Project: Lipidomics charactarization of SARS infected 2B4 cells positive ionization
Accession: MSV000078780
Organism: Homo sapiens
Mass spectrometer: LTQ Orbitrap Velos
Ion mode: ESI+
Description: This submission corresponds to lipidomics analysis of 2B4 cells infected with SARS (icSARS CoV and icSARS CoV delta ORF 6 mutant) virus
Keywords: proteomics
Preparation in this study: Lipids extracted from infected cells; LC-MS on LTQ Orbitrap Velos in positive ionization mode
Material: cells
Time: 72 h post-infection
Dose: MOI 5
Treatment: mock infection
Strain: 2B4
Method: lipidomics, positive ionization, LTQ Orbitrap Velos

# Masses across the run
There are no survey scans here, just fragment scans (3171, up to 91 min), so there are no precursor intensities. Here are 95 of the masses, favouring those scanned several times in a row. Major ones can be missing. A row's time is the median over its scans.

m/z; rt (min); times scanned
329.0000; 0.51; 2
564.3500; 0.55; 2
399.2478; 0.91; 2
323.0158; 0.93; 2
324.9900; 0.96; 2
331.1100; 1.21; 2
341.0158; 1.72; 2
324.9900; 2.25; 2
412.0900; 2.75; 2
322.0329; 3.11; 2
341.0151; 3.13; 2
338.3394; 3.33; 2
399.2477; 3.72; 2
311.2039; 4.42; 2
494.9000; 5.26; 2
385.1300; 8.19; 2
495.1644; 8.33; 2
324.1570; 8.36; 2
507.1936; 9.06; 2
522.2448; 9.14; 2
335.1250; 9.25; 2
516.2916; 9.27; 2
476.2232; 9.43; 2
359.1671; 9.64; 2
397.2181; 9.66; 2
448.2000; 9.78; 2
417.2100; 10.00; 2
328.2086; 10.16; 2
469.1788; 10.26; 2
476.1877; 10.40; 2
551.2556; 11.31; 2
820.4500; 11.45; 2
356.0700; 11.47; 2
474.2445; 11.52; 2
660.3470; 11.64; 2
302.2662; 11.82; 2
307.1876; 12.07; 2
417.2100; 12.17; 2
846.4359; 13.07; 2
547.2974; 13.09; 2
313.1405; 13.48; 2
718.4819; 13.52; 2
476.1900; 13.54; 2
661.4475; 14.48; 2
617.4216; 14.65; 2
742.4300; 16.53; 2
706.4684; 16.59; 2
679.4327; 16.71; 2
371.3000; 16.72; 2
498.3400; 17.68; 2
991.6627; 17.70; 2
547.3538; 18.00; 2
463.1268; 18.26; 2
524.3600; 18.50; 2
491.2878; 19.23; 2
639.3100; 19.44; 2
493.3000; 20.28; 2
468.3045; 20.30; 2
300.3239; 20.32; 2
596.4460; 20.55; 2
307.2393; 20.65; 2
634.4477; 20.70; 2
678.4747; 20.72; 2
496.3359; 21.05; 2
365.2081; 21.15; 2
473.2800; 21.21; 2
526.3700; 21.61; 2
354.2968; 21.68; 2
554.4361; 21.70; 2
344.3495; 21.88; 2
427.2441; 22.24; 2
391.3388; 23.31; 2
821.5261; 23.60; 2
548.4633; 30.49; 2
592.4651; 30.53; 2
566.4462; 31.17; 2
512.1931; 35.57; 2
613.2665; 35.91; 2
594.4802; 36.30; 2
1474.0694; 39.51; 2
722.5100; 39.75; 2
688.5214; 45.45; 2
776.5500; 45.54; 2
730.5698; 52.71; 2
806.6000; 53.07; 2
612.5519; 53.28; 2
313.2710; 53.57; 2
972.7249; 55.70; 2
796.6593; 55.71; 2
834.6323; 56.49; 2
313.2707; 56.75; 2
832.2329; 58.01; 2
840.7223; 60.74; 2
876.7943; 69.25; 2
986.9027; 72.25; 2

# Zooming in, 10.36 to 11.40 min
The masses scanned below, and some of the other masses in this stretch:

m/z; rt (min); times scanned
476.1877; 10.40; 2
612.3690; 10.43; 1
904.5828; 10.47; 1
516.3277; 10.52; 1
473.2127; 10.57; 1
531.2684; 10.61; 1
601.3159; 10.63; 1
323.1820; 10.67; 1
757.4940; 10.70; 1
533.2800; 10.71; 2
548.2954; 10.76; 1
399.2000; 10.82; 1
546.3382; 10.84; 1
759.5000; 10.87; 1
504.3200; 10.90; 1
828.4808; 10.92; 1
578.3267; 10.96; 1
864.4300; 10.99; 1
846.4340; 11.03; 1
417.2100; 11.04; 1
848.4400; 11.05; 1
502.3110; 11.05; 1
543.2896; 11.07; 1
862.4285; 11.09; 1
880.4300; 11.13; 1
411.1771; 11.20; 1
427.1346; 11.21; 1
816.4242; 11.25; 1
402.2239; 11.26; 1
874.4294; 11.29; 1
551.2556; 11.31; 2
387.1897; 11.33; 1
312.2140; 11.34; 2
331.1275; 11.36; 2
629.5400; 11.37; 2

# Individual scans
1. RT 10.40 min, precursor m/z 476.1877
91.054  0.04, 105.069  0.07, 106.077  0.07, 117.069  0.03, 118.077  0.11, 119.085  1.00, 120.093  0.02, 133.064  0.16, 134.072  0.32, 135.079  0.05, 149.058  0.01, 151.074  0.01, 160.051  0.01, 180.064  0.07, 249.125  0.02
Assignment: Ion formula probably C24H30NO9+. This scan alone may not settle the call.
Peak assignments:
- 91.054 C7H7+
- 105.069 C8H9+
- 118.077 C9H10+•
- 119.085 C9H11+
- 133.064 C9H9O+
- 134.072 C9H10O+•
- 135.079 C9H11O+
- 180.064 C9H10NO3+

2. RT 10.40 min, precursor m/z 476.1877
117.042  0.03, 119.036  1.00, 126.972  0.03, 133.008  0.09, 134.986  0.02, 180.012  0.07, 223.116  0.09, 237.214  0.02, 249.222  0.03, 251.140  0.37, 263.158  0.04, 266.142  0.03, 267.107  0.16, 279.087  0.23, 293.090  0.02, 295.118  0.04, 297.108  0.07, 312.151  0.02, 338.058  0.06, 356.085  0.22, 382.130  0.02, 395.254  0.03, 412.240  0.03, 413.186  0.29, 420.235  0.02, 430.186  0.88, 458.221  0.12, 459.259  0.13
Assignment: Ion C24H30NO9+, likely [M+H]+ of C24H29NO9; structure open.
Peak assignments:
- 119.036 C7H5NO+•
- 180.012 C4H6NO7+
- 223.116 C9H19O6+
- 251.140 C18H19O+
- 267.107 C10H19O8+
- 279.087 C17H13NO3+•
- 356.085 C19H16O7+•

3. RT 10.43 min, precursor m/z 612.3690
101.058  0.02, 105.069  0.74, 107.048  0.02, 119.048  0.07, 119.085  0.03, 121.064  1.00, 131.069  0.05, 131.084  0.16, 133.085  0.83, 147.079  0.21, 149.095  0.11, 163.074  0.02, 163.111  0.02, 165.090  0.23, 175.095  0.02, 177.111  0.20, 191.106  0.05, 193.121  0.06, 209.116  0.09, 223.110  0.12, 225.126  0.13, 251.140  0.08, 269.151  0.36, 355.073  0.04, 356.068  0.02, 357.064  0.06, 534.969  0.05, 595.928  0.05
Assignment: Ion C32H54NO10+, likely [M+NH4]+ of C32H50O10; structure open.
Peak assignments:
- 105.069 C8H9+
- 119.048 C8H7O+
- 121.064 C8H9O+
- 131.069 C6H11O3+
- 131.084 C10H11+
- 133.085 C6H13O3+
- 147.079 C10H11O+
- 149.095 C10H13O+
- 165.090 C10H13O2+
- 177.111 C8H17O4+
- 191.106 C12H15O2+
- 193.121 C12H17O2+
- 209.116 C12H17O3+
- 223.110 C16H15O+
- 225.126 C16H17O+
- 251.140 C18H19O+
- 269.151 C18H21O2+
Possible structures for C32H50O10 [M+NH4]+ (probability):
- CC(c1ccccc1)c1ccc(OCCOCCOCCOCCOCCOCCOCCOCCOCCO)cc1 (in silico): 9%
- OCCOCCOCCOCCOCCOCCOCCOCCOCCOc1ccccc1CCc1ccccc1 (in silico): 3%
- other: 88%

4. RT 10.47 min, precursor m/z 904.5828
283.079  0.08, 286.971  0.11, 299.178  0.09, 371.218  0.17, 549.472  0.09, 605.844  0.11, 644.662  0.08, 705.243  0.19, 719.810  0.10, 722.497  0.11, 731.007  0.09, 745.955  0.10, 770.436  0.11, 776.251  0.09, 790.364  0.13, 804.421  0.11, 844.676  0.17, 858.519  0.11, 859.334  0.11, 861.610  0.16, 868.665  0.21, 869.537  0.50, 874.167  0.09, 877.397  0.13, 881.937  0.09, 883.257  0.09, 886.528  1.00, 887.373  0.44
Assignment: Ion formula probably C47H87NO13P+.

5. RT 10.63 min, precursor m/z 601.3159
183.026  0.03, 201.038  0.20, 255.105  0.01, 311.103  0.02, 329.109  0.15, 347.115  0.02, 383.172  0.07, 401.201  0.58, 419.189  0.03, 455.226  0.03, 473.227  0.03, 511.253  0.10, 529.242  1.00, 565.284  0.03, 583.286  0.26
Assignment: The ion is C30H49O12+. This scan alone may not settle the call. Much of the strong signal is not assigned to this ion.

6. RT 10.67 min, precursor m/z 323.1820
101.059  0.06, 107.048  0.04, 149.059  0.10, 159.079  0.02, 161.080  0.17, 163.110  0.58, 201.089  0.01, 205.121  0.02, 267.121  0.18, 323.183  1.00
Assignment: Ion formula probably C18H27O5+.
Peak assignments:
- 101.059 C5H9O2+
- 107.048 C7H7O+
- 149.059 C9H9O2+ (C9H18O3 lost)
- 161.080 C7H13O4+ (C11H14O lost)
- 163.110 C11H15O+ (C7H12O4 lost)
- 267.121 C14H19O5+ (C4H8 lost)
- 323.183 C18H27O5+ (precursor)
Possible structures for C18H26O5 [M+H]+ (probability):
- CC(C)(C)c1cc(CCC(=O)OCC2(CO)COC2)ccc1O (in silico): 14%
- other: 86%

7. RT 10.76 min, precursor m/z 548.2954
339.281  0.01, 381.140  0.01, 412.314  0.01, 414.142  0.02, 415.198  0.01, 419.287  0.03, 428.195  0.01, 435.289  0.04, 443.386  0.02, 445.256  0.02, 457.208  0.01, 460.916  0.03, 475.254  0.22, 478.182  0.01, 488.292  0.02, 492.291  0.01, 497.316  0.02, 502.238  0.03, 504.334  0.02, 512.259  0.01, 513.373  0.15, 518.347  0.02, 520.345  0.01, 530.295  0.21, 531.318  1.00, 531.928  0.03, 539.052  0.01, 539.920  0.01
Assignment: Ion formula probably C33H42NO6+. This scan alone may not settle the call. Much of the strong signal is not assigned to this ion.

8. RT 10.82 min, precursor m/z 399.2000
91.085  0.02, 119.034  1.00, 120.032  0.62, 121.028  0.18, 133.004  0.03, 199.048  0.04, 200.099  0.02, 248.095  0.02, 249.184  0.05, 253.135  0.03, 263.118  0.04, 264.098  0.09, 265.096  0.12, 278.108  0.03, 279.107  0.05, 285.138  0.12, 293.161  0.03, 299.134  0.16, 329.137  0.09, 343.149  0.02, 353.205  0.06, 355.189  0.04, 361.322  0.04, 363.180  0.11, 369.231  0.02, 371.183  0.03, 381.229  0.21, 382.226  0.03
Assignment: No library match. No formula scored well. Neutral losses: 2 H2O to 363.180. Small ions: 119.034 C5H3N4+.

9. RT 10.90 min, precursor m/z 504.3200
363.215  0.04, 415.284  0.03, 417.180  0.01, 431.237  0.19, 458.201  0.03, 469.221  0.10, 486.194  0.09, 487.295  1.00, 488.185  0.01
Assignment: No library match. Formula candidates: C36H42NO+ 0.12. Neutral losses: NH3 to 487.295.

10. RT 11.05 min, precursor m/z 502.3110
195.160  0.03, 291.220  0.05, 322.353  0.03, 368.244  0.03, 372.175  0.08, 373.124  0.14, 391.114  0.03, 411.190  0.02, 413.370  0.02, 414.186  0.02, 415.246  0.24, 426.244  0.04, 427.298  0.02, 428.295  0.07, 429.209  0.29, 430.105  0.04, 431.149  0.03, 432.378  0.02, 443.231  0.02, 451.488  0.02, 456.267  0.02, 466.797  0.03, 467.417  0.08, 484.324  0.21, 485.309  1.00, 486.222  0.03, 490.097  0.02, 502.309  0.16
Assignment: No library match. Formula candidates: C22H49NO9P+ 0.15.

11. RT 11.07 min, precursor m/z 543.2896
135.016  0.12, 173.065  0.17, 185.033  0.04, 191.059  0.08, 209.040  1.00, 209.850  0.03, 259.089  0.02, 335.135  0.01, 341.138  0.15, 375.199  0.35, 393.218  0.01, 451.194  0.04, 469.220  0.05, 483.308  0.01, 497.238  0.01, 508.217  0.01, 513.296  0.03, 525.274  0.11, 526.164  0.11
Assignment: Ion formula probably C31H43O8+. This scan alone may not settle the call.

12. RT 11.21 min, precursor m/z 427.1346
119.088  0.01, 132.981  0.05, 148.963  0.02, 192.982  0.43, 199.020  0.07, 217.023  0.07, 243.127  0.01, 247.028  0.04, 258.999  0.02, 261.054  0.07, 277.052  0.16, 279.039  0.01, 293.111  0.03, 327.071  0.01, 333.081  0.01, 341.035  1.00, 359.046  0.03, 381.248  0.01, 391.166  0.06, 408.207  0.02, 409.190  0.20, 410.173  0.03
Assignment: Ion formula probably C23H23O8+. This scan alone may not settle the call. Much of the strong signal is not assigned to this ion.

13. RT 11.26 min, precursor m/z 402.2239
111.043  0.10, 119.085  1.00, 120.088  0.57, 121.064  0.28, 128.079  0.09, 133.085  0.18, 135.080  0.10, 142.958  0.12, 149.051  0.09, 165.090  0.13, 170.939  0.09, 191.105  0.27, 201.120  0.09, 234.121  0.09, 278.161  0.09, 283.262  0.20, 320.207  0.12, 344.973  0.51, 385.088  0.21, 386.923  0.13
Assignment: Ion C23H32NO5+, likely [M+NH4]+ of C23H28O5; structure open.
Peak assignments:
- 111.043 C6H7O2+
- 119.085 C9H11+
- 121.064 C8H9O+
- 135.080 C9H11O+
- 165.090 C10H13O2+
- 191.105 C12H15O2+

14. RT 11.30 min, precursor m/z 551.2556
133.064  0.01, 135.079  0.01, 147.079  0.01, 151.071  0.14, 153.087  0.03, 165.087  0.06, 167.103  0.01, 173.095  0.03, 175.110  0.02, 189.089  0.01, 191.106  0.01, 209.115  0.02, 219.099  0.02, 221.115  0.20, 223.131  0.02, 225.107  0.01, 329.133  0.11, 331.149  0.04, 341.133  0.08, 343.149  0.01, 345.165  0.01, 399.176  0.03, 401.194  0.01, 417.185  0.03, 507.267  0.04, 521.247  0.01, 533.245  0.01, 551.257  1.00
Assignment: Ion formula probably C30H40NaO8+. This scan alone may not settle the call.
Peak assignments:
- 133.064 C9H9O+
- 151.071 C7H12NaO2+
- 153.087 C7H14NaO2+
- 165.087 C8H14NaO2+
- 167.103 C8H16NaO2+
- 173.095 C12H13O+
- 175.110 C12H15O+
- 209.115 C12H17O3+
- 219.099 C13H15O3+
- 221.115 C13H17O3+
- 223.131 C13H19O3+
- 329.133 C17H22NaO5+
- 331.149 C17H24NaO5+
- 341.133 C18H22NaO5+
- 343.149 C18H24NaO5+
- 417.185 C21H30NaO7+ (C9H10O lost)
- 507.267 C29H40NaO6+ (CO2 lost)
- 521.247 C29H38NaO7+ (CH2O lost)
- 551.257 C30H40NaO8+ (precursor)

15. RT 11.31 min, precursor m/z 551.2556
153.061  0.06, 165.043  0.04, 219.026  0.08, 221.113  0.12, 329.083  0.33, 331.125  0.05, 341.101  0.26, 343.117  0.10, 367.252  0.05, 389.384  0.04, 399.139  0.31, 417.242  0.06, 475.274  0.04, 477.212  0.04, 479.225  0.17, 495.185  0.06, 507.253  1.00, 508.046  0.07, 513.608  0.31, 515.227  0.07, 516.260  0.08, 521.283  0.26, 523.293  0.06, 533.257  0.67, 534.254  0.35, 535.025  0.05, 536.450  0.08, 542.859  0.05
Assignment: Ion formula probably C30H40NaO8+. This scan alone may not settle the call.

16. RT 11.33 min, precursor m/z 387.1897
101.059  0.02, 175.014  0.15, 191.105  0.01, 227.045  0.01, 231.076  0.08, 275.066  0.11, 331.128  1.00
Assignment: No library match. Formula candidates: C19H32O6P+ 0.53; C24H28NaO3+ 0.08. Assuming C19H32O6P+: peaks explained: 331.128 C15H24O6P+, 275.066 C11H16O6P+, 231.076 C10H16O4P+, 175.014 C6H8O4P+. Neutral losses: C4H8 to 331.128.

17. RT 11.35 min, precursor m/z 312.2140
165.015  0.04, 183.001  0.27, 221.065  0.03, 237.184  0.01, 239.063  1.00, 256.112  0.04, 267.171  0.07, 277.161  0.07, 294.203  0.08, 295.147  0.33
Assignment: The ion is C17H30NO4+. This scan alone may not settle the call. Much of the strong signal is not assigned to this ion.

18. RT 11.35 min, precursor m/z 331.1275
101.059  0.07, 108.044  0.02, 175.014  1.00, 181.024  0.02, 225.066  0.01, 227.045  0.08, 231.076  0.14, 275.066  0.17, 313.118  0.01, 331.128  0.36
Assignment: Ion formula probably C15H24O6P+.
Peak assignments:
- 101.059 C5H9O2+
- 175.014 C6H8O4P+ (C9H16O2 lost)
- 227.045 C10H12O4P+ (C5H12O2 lost)
- 231.076 C10H16O4P+ (C5H8O2 lost)
- 275.066 C11H16O6P+ (C4H8 lost)
- 331.128 C15H24O6P+ (precursor)
Possible structures for C15H23O6P [M+H]+ (probability):
- CCCCOP(=O)(OCC1(CO)COC1)Oc1ccccc1 (in silico): 15%
- other: 85%

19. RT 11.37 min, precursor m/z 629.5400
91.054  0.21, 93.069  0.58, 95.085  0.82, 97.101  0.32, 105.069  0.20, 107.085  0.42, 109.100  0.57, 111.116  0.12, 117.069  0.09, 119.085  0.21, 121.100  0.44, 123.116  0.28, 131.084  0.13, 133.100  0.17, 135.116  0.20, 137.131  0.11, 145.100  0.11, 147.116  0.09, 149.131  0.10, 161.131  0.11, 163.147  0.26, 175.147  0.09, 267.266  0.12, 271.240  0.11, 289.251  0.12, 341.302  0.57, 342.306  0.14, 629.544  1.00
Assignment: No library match. Formula candidates: C36H73N2O6+ 0.48. Small ions: 163.147 C12H19+, 161.131 C12H17+, 149.131 C11H17+, 147.116 C11H15+, 145.100 C11H13+, 137.131 C10H17+, 135.116 C10H15+, 133.100 C10H13+, 131.084 C10H11+, 123.116 C9H15+, 121.100 C9H13+, 119.085 C9H11+, 117.069 C9H9+, 111.116 C8H15+, 109.100 C8H13+, 107.085 C8H11+, 105.069 C8H9+, 97.101 C7H13+, 95.085 C7H11+, 93.069 C7H9+, 91.054 C7H7+.

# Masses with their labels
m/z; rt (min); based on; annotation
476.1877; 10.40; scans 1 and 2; probably C24H29NO9 [M+H]+
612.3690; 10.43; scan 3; probably C32H50O10 [M+NH4]+
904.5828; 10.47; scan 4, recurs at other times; tentatively C47H87NO13P+ (perhaps background, or a peak's tail)
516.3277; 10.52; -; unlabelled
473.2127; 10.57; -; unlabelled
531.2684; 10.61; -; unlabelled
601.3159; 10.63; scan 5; probably C30H49O12+ (the spectrum may be mixed)
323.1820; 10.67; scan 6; tentatively C18H27O5+
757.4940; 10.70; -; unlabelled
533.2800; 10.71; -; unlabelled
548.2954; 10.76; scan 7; tentatively C33H42NO6+ (the spectrum may be mixed)
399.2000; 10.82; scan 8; unlabelled
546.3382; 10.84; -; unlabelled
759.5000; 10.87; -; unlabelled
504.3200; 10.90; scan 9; unlabelled
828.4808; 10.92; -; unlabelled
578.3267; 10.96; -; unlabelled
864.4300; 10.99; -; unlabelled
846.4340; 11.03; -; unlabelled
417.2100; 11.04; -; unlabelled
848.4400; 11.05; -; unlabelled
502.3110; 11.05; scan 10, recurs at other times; unlabelled (perhaps background, or a peak's tail)
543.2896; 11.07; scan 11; tentatively C31H43O8+
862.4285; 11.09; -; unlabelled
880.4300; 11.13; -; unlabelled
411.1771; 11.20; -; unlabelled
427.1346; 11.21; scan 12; tentatively C23H23O8+ (the spectrum may be mixed)
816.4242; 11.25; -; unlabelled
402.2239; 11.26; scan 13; probably C23H28O5 [M+NH4]+
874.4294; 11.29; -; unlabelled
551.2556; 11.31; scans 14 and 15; tentatively C30H40NaO8+
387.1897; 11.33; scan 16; unlabelled
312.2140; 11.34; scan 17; probably C17H30NO4+ (the spectrum may be mixed)
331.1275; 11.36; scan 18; tentatively C15H24O6P+
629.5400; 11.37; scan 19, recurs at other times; unlabelled (perhaps background, or a peak's tail)